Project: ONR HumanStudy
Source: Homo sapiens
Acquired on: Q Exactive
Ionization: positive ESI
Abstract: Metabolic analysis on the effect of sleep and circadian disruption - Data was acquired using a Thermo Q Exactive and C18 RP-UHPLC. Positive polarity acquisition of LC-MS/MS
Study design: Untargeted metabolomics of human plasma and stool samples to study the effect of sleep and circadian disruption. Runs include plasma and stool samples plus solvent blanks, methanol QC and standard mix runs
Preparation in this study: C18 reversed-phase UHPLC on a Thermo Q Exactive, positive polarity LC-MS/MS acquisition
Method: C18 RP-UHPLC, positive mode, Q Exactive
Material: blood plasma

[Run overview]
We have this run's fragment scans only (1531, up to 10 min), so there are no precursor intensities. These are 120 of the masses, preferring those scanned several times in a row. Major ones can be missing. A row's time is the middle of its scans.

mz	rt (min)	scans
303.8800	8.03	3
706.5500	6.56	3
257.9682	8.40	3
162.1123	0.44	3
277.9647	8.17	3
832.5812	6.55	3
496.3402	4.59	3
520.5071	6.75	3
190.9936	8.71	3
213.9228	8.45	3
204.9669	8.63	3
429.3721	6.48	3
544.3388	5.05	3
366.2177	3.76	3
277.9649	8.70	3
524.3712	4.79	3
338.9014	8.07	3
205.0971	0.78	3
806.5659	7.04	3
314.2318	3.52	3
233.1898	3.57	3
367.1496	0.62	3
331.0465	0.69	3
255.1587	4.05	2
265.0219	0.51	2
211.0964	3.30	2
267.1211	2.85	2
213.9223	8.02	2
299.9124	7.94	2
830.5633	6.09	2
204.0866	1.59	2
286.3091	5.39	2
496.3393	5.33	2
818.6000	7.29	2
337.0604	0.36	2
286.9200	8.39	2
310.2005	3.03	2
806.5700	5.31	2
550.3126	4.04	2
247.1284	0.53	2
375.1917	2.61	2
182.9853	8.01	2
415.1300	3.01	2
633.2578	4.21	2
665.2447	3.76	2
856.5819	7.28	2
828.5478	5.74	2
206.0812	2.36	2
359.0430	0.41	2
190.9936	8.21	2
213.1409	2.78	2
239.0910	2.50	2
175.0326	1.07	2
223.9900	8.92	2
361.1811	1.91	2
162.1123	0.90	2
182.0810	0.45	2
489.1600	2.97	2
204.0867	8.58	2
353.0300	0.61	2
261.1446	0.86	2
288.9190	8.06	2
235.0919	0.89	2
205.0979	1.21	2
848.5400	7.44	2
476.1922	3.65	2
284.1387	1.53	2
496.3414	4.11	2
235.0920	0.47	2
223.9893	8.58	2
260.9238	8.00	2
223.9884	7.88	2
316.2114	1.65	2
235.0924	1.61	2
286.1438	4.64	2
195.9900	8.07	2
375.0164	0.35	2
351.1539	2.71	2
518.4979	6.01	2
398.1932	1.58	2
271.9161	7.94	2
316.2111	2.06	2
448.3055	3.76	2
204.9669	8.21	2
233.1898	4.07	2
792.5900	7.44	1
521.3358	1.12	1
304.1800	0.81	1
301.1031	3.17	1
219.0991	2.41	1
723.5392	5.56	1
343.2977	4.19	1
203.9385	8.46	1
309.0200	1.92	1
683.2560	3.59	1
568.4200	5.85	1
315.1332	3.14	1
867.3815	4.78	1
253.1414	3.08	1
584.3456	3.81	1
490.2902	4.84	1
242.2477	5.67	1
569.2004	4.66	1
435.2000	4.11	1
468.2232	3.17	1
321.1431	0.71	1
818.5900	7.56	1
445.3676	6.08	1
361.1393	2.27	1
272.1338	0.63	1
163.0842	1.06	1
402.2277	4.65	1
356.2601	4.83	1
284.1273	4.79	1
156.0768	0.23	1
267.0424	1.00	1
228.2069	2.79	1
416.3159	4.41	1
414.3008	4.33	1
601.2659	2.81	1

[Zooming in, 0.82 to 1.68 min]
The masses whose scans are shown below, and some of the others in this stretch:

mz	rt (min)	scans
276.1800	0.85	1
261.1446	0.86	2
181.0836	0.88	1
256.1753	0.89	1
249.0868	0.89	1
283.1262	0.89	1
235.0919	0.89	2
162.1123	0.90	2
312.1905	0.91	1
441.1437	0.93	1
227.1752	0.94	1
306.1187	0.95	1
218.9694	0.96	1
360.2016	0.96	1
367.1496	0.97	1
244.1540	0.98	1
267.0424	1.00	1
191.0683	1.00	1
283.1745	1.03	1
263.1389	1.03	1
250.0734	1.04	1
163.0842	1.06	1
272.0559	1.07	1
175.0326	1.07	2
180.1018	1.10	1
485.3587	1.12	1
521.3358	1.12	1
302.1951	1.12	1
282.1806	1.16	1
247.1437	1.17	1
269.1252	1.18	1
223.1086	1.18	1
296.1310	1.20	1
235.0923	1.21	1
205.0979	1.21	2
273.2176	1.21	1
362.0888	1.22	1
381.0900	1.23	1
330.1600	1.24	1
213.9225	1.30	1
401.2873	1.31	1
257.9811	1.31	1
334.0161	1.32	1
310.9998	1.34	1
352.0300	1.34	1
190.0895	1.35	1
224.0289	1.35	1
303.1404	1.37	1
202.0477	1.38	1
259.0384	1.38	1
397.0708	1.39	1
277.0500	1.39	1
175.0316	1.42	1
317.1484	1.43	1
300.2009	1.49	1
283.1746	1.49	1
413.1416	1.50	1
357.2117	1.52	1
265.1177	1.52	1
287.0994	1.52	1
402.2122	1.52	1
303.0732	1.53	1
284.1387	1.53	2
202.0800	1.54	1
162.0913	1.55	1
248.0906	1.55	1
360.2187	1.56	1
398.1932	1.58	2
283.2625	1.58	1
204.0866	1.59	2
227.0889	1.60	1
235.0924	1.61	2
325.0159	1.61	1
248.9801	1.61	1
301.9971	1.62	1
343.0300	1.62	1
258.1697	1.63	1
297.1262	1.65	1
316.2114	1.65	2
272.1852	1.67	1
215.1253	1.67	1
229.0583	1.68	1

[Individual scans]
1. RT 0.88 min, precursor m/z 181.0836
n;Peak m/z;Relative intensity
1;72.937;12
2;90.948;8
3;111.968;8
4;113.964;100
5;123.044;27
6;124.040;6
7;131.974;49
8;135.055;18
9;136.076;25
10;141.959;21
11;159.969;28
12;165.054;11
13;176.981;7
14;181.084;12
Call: Likely inorganic or metal-containing ion. Estimated probability 0.80.

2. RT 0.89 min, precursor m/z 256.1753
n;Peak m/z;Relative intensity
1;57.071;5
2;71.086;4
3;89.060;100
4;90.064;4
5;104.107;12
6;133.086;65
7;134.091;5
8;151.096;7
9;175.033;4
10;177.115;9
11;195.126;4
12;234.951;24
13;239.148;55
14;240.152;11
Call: Likely pentaethylene glycol, OCCOCCOCCOCCOCCO (C10H22O6, [M+NH4]+). Estimated probability 0.88. Class: Organooxygen compounds.
Ranked candidates for C10H22O6 [M+NH4]+: pentaethylene glycol, OCCOCCOCCOCCOCCO, p=0.88; none of these, p=0.12
Assigned peaks: 57.071 = C4H9+; 89.060 = C4H9O2+ (*CCOCCO); 133.086 = C6H13O3+ (*CCOCCOCCO); 151.096 = C6H15O4+ (*OCCOCCOCCO); 239.148 = C10H23O6+ (NH3 lost)

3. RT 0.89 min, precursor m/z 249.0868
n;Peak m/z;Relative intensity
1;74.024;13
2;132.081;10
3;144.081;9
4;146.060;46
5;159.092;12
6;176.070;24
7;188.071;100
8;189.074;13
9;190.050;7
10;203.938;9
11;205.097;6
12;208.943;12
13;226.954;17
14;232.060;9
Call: C12H13N2O4+; most likely C12H12N2O4 as [M+H]+. No structure assigned. Estimated probability 0.97.
Ranked candidates for C12H12N2O4 [M+H]+: 2-(carboxyamino)-3-(1H-indol-3-yl)propanoic acid, O=C(O)NC(Cc1c[nH]c2ccccc12)C(=O)O, p=0.38; 3-(2-amino-2-carboxyethyl)indole-1-carboxylic acid, NC(Cc1cn(C(=O)O)c2ccccc12)C(=O)O, p=0.35; none of these, p=0.27
Assigned peaks: 74.024 = C2H4NO2+ (C10H9NO2 lost); 132.081 = C9H10N+ (C3H3NO4 lost); 144.081 = C10H10N+ (C2H3NO4 lost); 146.060 = C9H8NO+ (C3H5NO3 lost); 159.092 = C10H11N2+ (C2H2O4 lost); 176.070 = C10H10NO2+ (C2H3NO2 lost); 188.071 = C11H10NO2+ (CH3NO2 lost); 190.050 = C10H8NO3+ (C2H5NO lost); 205.097 = C11H13N2O2+ (CO2 lost); 232.060 = C12H10NO4+ (NH3 lost)

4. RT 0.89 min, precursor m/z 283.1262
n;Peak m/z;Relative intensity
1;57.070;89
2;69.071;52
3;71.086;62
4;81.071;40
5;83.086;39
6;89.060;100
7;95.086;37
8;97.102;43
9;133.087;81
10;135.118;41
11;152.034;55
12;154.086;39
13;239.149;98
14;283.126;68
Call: Tentatively gamma-Glutamylleucine, CC(C)CC(NC(=O)CCC(N)C(=O)O)C(=O)O or a related isomer (C11H20N2O5, [M+Na]+). Estimated probability 0.52. Class: Carboxylic acids and derivatives. Another ion of the same compound would help confirm this.
Assigned peaks: 57.070 = C4H9+; 69.071 = C5H9+; 71.086 = C5H11+; 81.071 = C6H9+; 83.086 = C6H11+; 89.060 = C4H9O2+ (C7H11N2NaO3 lost); 95.086 = C7H11+ (C4H9N2NaO5 lost); 97.102 = C7H13+ (C4H7N2NaO5 lost); 152.034 = C7H6NO3+; 154.086 = C8H12NO2+ (C3H8NNaO3 lost); 283.126 = precursor

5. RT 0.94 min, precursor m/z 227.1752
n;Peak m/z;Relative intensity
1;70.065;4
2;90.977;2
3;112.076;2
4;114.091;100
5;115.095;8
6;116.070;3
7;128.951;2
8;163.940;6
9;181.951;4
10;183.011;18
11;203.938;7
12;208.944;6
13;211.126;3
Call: The ion is C12H23N2O2+. Estimated probability 0.98.
Assigned peaks: 70.065 = C4H8N+ (C8H15NO2 lost); 114.091 = C6H12NO+ (C6H11NO lost)

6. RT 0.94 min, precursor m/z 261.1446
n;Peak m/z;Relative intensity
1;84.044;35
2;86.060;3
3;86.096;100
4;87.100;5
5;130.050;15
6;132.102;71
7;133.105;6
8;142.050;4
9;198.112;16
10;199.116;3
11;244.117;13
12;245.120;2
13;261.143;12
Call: Comes out with scan 4, and together they fit one molecule, C11H20N2O5, as [M+Na]+ there and [M+H]+ here. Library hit: gamma-Glutamylleucine; C11H20N2O5; [M+H]+; CC(C)CC(N=C(O)CCC(N)C(=O)O)C(=O)O. A positional isomer or stereoisomer could give the same spectrum.
Assigned peaks: 84.044 = C4H6NO+ (C7H15NO4 lost); 86.060 = C4H8NO+ (C7H13NO4 lost); 86.096 = C5H12N+ (C6H9NO5 lost); 130.050 = C5H8NO3+ (C6H13NO2 lost); 132.102 = C6H14NO2+ (C5H7NO3 lost); 142.050 = C6H8NO3+ (C5H13NO2 lost); 198.112 = C10H16NO3+ (CH5NO2 lost); 244.117 = C11H18NO5+ (NH3 lost); 261.143 = precursor

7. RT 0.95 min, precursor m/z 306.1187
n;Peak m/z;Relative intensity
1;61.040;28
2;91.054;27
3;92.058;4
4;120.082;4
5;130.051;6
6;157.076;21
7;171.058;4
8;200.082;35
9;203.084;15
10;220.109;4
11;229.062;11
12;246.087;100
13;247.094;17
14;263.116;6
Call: By mass alone: 91.054 C7H7+. Often a marker: 91.054 (benzyl or tropylium); isomers are possible.

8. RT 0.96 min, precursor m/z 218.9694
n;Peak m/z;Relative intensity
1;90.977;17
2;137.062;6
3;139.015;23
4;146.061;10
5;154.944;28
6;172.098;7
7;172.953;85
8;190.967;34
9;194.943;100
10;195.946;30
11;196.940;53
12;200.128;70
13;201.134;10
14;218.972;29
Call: Likely inorganic or metal-containing ion. Estimated probability 0.80.

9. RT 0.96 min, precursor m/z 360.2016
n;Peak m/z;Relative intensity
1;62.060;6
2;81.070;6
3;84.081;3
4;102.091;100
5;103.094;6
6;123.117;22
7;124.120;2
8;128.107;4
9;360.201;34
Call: C17H30NO7+; most likely C17H29NO7 as [M+H]+. No structure assigned. Estimated probability 0.92.
Ranked candidates for C17H29NO7 [M+H]+: CC1(C)CC(OC(=O)CC(CC(=O)O)C(=O)O)CC(C)(C)N1CCO (in silico), p=0.13; none of these, p=0.87
Assigned peaks: 62.060 = C2H8NO+; 81.070 = C6H9+; 102.091 = C5H12NO+; 123.117 = C9H15+; 360.201 = precursor

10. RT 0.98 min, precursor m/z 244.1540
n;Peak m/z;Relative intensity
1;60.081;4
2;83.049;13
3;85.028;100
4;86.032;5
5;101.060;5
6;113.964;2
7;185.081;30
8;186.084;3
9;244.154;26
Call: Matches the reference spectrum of CAR 5:1: C12H22NO4, ion [M]+. Double-bond position and branching are not determined.
Assigned peaks: 60.081 = C3H10N+ (C9H12O4 lost); 83.049 = C5H7O+ (C7H15NO3 lost); 85.028 = C4H5O2+ (C8H17NO2 lost); 101.060 = C5H9O2+ (C7H13NO2 lost); 185.081 = C9H13O4+ (C3H9N lost); 244.154 = precursor

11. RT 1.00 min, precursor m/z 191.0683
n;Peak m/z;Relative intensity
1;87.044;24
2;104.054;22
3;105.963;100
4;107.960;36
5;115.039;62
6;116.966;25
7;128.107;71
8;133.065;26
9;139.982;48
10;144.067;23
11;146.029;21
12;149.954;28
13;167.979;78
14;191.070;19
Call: Ion formula probably C9H12NaO3+. Another ion of the same compound would help confirm this. Much of the strong signal is not assigned to this ion.

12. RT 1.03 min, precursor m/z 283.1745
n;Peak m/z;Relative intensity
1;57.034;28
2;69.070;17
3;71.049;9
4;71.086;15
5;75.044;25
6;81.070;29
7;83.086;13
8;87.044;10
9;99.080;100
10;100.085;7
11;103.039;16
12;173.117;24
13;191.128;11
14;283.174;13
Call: C12H27O7+; most likely C12H26O7 as [M+H]+. No structure assigned. Estimated probability 0.99.
Ranked candidates for C12H26O7 [M+H]+: CCC(CO)(COCC(O)CO)COCC(O)CO, p=0.47; CCC(CO)(COC(CO)CO)COC(CO)CO (in silico), p=0.04; none of these, p=0.49
Assigned peaks: 57.034 = C3H5O+; 69.070 = C5H9+; 71.049 = C4H7O+; 71.086 = C5H11+; 75.044 = C3H7O2+; 81.070 = C6H9+; 83.086 = C6H11+; 87.044 = C4H7O2+; 99.080 = C6H11O+; 103.039 = C4H7O3+; 173.117 = C9H17O3+; 191.128 = C9H19O4+ (C3H8O3 lost); 283.174 = precursor

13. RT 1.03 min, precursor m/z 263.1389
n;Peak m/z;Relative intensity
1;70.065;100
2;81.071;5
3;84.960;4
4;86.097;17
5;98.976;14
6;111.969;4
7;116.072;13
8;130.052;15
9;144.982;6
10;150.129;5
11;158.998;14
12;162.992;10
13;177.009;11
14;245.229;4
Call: C14H19N2O3+; most likely C14H18N2O3 as [M+H]+. No structure assigned. Estimated probability 0.76.
Assigned peaks: 70.065 = C4H8N+ (C10H11NO3 lost); 81.071 = C6H9+ (C8H10N2O3 lost); 86.097 = C5H12N+ (C9H7NO3 lost); 130.052 = C8H6N2+•

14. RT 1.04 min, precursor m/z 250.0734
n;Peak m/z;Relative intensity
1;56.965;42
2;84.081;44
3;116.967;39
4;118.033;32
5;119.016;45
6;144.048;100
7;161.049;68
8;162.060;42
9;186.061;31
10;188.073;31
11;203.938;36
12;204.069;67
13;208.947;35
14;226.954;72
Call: Mass differences fit CH2O2 to 204.069. By mass alone: 84.081 C5H10N+. Often a marker: 84.081 (lysine or pipecolate immonium); isomers are possible.

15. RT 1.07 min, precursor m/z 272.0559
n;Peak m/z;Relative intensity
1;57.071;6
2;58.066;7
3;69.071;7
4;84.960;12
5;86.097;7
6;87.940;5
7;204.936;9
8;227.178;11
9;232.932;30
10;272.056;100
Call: By mass alone: 69.071 C5H9+, 58.066 C3H8N+, 57.071 C4H9+.

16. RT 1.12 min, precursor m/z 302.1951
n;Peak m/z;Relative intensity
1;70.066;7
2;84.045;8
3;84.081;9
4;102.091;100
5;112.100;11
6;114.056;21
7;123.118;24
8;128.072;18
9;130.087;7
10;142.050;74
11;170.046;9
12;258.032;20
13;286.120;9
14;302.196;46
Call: Ion formula probably C15H28NO5+. Possibly formed in the source. Estimated probability 0.64.
Assigned peaks: 70.066 = C4H8N+; 84.045 = C4H6NO+; 84.081 = C5H10N+; 102.091 = C5H12NO+; 142.050 = C6H8NO3+ (C9H20O2 lost); 302.196 = precursor

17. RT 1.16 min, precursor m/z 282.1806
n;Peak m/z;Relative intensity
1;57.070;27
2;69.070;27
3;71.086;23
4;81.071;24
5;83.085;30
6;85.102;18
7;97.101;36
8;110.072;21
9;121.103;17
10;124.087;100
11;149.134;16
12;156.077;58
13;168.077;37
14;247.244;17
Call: Ion formula probably C14H24N3O3+. Estimated probability 0.59.
Assigned peaks: 57.070 = C4H9+; 69.070 = C5H9+; 71.086 = C5H11+; 81.071 = C6H9+; 83.085 = C6H11+ (C8H13N3O3 lost); 85.102 = C6H13+ (C8H11N3O3 lost); 97.101 = C7H13+ (C7H11N3O3 lost); 124.087 = C6H10N3+ (C8H14O3 lost); 156.077 = C6H10N3O2+ (C8H14O lost); 168.077 = C7H10N3O2+ (C7H14O lost)

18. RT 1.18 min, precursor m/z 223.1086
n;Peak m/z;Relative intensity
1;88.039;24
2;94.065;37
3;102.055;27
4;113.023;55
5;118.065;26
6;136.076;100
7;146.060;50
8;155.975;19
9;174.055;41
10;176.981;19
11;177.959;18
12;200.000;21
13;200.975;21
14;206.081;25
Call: C11H15N2O3+; most likely C11H14N2O3 as [M+H]+. No structure assigned. Estimated probability 0.93. Class: Organooxygen compounds.
Ranked candidates for C11H14N2O3 [M+H]+: methyl 2-amino-4-(2-aminophenyl)-4-oxobutanoate, COC(=O)C(N)CC(=O)c1ccccc1N (in silico), p=0.22; none of these, p=0.78
Assigned peaks: 88.039 = C3H6NO2+ (C8H9NO lost); 94.065 = C6H8N+ (C5H7NO3 lost); 102.055 = C4H8NO2+ (C7H7NO lost); 113.023 = C5H5O3+ (C6H10N2 lost); 118.065 = C8H8N+ (C3H7NO3 lost); 136.076 = C8H10NO+ (C3H5NO2 lost); 146.060 = C9H8NO+ (C2H7NO2 lost); 174.055 = C10H8NO2+; 206.081 = C11H12NO3+ (NH3 lost)

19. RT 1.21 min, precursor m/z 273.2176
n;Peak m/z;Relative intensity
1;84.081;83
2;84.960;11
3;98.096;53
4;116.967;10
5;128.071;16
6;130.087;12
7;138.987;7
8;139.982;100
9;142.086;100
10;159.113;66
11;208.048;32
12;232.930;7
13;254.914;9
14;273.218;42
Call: By mass alone: 128.071 C6H10NO2+, 98.096 C6H12N+, 84.081 C5H10N+. Often a marker: 84.081 (lysine or pipecolate immonium); isomers are possible.

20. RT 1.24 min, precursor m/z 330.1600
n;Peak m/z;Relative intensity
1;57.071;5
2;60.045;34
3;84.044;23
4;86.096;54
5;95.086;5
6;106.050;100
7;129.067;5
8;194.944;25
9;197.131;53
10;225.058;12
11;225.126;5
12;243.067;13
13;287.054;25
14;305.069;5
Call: By mass alone: 106.050 C3H8NO3+, 95.086 C7H11+, 86.096 C5H12N+, 84.044 C4H6NO+, 60.045 C2H6NO+, 57.071 C4H9+. Often a marker: 86.096 (leucine or isoleucine immonium), 84.044 (glutamate or glutamine fragment); isomers are possible.

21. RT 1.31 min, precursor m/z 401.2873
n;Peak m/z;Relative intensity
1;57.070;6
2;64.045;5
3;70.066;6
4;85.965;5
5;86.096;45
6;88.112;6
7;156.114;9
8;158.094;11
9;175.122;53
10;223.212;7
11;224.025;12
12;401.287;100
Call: Ion formula probably C18H37N6O4+. Estimated probability 0.81.
Assigned peaks: 57.070 = C4H9+; 70.066 = C4H8N+; 86.096 = C5H12N+; 88.112 = C5H14N+; 401.287 = precursor

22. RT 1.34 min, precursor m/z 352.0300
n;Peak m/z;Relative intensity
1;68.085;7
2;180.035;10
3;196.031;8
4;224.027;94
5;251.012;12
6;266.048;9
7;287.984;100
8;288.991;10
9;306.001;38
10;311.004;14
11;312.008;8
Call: Candidate ion formulas, none certain: C18H8ClFN3O2+ 0.33.

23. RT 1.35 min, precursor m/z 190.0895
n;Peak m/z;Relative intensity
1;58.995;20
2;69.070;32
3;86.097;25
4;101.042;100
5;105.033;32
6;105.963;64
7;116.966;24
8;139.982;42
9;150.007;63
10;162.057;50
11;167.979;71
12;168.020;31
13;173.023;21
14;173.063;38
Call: C8H16NO2S+; most likely C8H15NO2S as [M+H]+. No structure assigned. Much of the strong signal is not assigned to this ion.

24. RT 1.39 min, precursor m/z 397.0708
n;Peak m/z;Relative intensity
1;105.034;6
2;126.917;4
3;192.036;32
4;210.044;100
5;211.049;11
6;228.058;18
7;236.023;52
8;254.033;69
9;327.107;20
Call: Candidate ion formulas, none certain: C16H17N2O8S+ 0.11.

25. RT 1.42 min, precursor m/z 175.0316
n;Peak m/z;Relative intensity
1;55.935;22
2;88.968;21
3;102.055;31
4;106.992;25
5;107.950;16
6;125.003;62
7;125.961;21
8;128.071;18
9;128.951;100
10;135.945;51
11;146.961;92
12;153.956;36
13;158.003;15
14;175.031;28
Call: By mass alone: 102.055 C4H8NO2+.

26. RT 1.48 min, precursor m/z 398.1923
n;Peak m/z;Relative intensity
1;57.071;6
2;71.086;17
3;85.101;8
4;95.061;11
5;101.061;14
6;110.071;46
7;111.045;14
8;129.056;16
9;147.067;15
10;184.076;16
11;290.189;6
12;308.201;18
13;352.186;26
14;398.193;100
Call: Ion formula probably C16H33NO8P+. A better scan would help confirm this.

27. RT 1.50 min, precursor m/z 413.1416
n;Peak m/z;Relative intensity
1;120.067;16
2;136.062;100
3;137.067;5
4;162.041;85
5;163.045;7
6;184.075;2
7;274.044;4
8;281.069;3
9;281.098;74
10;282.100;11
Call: [M+H]+ of N6-Threonylcarbamoyladenosine (C15H20N6O8); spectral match. CC(O)C(NC(=O)Nc1ncnc2c1ncn2C1OC(CO)C(O)C1O)C(=O)O. Belongs to Nucleosides, nucleotides, and analogues / Purine nucleosides.
Assigned peaks: 136.062 = C5H6N5+ protonated adenine; 162.041 = C6H4N5O+

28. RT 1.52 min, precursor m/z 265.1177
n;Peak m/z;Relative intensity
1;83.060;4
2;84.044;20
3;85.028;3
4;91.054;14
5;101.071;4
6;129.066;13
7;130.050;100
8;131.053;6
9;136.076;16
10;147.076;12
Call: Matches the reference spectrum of Phenylacetylglutamine. Formula C13H16N2O4, ion [M+H]+, structure NC(=O)CCC(NC(=O)Cc1ccccc1)C(=O)O. (Carboxylic acids and derivatives).
Assigned peaks: 83.060 = C4H7N2+ (C9H10O4 lost); 84.044 = C4H6NO+ (C9H11NO3 lost); 91.054 = C7H7+ benzyl/tropylium; 101.071 = C4H9N2O+ (C9H8O3 lost); 129.066 = C5H9N2O2+ (C8H8O2 lost); 130.050 = C5H8NO3+ (*C(CCC(N)=O)C(=O)O); 136.076 = C8H10NO+ (*NC(=O)Cc1ccccc1); 147.076 = C5H11N2O3+ (*NC(CCC(N)=O)C(=O)O)

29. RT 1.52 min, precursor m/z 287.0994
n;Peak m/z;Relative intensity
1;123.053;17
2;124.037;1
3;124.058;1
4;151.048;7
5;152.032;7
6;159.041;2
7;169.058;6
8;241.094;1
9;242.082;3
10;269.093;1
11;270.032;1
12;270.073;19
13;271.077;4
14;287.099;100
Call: Elutes with scan 28, and together they fit one molecule, C13H16N2O4, as [M+H]+ there and [M+Na]+ here. Level 2: Phenylacetylglutamine | C13H16N2O4 | [M+Na]+ | NC(=O)CCC(NC(=O)Cc1ccccc1)C(=O)O. Compound class: Organic acids and derivatives > Carboxylic acids and derivatives.
Assigned peaks: 123.053 = C4H8N2NaO+ (C9H8O3 lost); 151.048 = C5H8N2NaO2+ (C8H8O2 lost); 152.032 = C5H7NNaO3+ (C8H9NO lost); 169.058 = C5H10N2NaO3+ (C8H6O lost); 270.073 = C13H13NNaO4+ (NH3 lost); 287.099 = precursor

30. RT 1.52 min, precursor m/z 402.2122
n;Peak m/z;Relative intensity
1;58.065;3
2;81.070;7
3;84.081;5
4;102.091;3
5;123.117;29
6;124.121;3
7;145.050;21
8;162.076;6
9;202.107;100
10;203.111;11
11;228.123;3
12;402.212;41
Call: C19H32NO8+; most likely C19H31NO8 as [M+H]+. No structure assigned. Estimated probability 0.98. Class: Carboxylic acids and derivatives.
Ranked candidates for C19H31NO8 [M+H]+: CC1(C)CC(OC(=O)CCC(=O)O)CC(C)(C)N1CCOC(=O)CCC(=O)O (in silico), p=0.22; none of these, p=0.78
Assigned peaks: 81.070 = C6H9+; 84.081 = C5H10N+; 123.117 = C9H15+; 145.050 = C6H9O4+; 162.076 = C6H12NO4+; 202.107 = C9H16NO4+; 402.212 = precursor

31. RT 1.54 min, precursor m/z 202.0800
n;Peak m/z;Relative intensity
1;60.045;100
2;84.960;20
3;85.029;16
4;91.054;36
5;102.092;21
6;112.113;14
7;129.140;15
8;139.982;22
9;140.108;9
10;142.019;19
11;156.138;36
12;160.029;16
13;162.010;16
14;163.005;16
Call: By mass alone: 60.045 C2H6NO+.

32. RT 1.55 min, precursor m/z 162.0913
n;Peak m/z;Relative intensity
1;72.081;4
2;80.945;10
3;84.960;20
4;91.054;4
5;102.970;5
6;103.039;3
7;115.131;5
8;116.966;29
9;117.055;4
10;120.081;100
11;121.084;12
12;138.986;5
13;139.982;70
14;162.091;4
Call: Ion formula probably C10H12NO+. Much of the strong signal is not assigned to this ion.

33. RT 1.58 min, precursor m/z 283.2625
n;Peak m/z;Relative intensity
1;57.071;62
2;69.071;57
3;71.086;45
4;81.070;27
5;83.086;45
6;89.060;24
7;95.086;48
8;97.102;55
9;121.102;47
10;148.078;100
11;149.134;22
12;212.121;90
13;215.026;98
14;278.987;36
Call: By mass alone: 95.086 C7H11+, 89.060 C4H9O2+, 83.086 C6H11+, 81.070 C6H9+, 71.086 C5H11+, 69.071 C5H9+, 57.071 C4H9+. Often a marker: 89.060 (polyethylene glycol unit); isomers are possible.

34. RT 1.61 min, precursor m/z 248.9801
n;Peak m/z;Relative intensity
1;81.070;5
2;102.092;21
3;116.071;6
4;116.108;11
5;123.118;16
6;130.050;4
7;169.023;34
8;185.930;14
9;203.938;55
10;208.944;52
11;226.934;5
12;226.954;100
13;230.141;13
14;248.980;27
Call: Likely inorganic or metal-containing ion. Estimated probability 0.80.

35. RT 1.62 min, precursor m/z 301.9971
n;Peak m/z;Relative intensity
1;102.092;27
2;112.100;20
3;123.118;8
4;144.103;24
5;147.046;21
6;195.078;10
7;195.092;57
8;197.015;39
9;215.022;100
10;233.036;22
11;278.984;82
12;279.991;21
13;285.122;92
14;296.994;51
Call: Unassigned.

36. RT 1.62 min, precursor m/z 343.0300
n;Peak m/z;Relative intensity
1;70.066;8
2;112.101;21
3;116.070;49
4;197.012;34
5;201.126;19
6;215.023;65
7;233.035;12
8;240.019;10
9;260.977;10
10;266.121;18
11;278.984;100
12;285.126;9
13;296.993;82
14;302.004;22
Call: By mass alone: 116.070 C5H10NO2+, 70.066 C4H8N+.

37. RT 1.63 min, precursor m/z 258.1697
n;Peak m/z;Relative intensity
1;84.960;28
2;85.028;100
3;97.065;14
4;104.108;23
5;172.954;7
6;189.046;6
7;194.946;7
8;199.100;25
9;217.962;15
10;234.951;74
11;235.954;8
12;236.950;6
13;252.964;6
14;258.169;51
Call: Tentatively the lipid CAR 6:1 (C13H23NO4, [M+H]+).

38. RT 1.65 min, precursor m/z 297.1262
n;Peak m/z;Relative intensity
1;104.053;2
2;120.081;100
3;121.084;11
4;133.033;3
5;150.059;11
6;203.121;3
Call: C14H20N2O3S, seen as [M+H]+. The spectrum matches H-Phe-Met-OH, CSCCC(NC(=O)C(N)Cc1ccccc1)C(=O)O (MSI level 2). Belongs to Carboxylic acids and derivatives.
Assigned peaks: 104.053 = C4H10NS+ (C10H11NO3 lost); 120.081 = C8H10N+ phenylalanine immonium; 150.059 = C5H12NO2S+ (*NC(CCSC)C(=O)O)

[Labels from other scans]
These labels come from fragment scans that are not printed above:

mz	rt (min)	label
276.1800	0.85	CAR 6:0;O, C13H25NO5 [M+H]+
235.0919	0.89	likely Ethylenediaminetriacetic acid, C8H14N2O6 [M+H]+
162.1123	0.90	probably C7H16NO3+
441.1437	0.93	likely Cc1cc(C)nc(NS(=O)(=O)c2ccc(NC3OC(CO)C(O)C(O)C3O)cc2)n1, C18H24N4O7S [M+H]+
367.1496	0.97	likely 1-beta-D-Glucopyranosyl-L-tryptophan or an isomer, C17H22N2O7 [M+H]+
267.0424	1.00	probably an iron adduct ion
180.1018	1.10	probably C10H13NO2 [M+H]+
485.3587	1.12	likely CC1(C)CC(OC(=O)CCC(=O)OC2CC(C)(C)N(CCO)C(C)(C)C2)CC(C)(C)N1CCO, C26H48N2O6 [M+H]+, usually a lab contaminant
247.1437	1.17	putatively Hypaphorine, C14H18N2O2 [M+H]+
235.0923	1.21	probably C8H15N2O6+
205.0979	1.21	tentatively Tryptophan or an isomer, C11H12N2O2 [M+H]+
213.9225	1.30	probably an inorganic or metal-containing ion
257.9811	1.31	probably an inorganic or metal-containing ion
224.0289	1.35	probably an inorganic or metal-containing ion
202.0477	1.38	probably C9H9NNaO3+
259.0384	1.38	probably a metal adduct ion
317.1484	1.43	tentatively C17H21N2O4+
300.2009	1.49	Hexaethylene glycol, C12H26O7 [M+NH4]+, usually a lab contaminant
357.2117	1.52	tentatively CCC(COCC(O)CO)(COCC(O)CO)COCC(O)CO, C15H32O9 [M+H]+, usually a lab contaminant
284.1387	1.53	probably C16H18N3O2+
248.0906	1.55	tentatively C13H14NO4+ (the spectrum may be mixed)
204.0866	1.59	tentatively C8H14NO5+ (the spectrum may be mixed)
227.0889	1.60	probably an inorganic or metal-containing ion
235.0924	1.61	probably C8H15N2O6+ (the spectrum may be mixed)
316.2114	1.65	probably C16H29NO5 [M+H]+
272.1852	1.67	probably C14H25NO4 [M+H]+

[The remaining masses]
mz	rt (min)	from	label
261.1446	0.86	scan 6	putatively gamma-Glutamylleucine or an isomer, C11H20N2O5 [M+H]+
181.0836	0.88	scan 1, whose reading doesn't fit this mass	unlabelled
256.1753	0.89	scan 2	likely pentaethylene glycol, C10H22O6 [M+NH4]+, usually a lab contaminant
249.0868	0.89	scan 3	probably C12H12N2O4 [M+H]+
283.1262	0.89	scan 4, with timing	probably [M+Na]+ of the molecule that gives 261.1446 (putatively gamma-Glutamylleucine or an isomer)
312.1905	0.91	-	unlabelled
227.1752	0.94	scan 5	C12H23N2O2+
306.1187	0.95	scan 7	unlabelled
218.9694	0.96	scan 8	probably an inorganic or metal-containing ion
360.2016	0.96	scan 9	probably C17H29NO7 [M+H]+
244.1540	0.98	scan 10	putatively CAR 5:1, C12H22NO4 [M]+
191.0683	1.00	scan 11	tentatively C9H12NaO3+ (the spectrum may be mixed)
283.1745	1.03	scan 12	probably C12H26O7 [M+H]+
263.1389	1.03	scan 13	probably C14H18N2O3 [M+H]+
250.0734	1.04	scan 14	unlabelled
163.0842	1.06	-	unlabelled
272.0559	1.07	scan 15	unlabelled
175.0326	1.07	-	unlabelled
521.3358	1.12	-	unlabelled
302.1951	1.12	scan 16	tentatively C15H28NO5+
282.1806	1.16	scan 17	tentatively C14H24N3O3+
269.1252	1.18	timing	probably [M+Na]+ of the molecule that gives 247.1437 (putatively Hypaphorine)
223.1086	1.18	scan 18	probably C11H14N2O3 [M+H]+
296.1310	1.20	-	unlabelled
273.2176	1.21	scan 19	unlabelled
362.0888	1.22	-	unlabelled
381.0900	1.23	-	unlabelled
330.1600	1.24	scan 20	unlabelled
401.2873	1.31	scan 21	tentatively C18H37N6O4+
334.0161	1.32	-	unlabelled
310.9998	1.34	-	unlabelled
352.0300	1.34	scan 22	unlabelled
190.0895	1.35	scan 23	probably C8H15NO2S [M+H]+ (the spectrum may be mixed)
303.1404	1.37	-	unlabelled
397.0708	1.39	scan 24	unlabelled
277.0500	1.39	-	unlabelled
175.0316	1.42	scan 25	unlabelled
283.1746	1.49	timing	probably [M+H]+ of the molecule that gives 300.2009 (Hexaethylene glycol), usually a lab contaminant
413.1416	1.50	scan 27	putatively N6-Threonylcarbamoyladenosine, C15H20N6O8 [M+H]+
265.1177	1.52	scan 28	putatively Phenylacetylglutamine, C13H16N2O4 [M+H]+
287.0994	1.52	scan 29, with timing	probably [M+Na]+ of the molecule that gives 265.1177 (putatively Phenylacetylglutamine)
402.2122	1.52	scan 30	probably C19H31NO8 [M+H]+
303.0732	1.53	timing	probably [M+K]+ of the molecule that gives 265.1177 (putatively Phenylacetylglutamine)
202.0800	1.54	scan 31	unlabelled
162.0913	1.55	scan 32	tentatively C10H12NO+ (the spectrum may be mixed)
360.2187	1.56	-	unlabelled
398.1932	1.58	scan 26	tentatively C16H33NO8P+
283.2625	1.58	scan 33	unlabelled
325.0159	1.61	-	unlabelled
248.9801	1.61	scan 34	probably an inorganic or metal-containing ion
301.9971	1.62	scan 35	unlabelled
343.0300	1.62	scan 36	unlabelled
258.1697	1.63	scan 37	tentatively CAR 6:1, C13H23NO4 [M+H]+
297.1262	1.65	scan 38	putatively H-Phe-Met-OH, C14H20N2O3S [M+H]+
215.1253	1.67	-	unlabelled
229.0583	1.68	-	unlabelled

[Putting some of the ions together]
- At 0.86 min, 2 masses probably come from one molecule, putatively gamma-Glutamylleucine or an isomer (C11H20N2O5): 261.1446 [M+H]+ and 283.1262 [M+Na]+.
- At 1.17 min, 2 masses probably come from one molecule, putatively Hypaphorine (C14H18N2O2): 247.1437 [M+H]+ and 269.1252 [M+Na]+.
- At 1.49 min, 2 masses probably come from one molecule, Hexaethylene glycol (C12H26O7), usually a lab contaminant: 300.2009 [M+NH4]+ and 283.1746 [M+H]+.
- At 1.52 min, 3 masses probably come from one molecule, putatively Phenylacetylglutamine (C13H16N2O4): 265.1177 [M+H]+, 287.0994 [M+Na]+ and 303.0732 [M+K]+.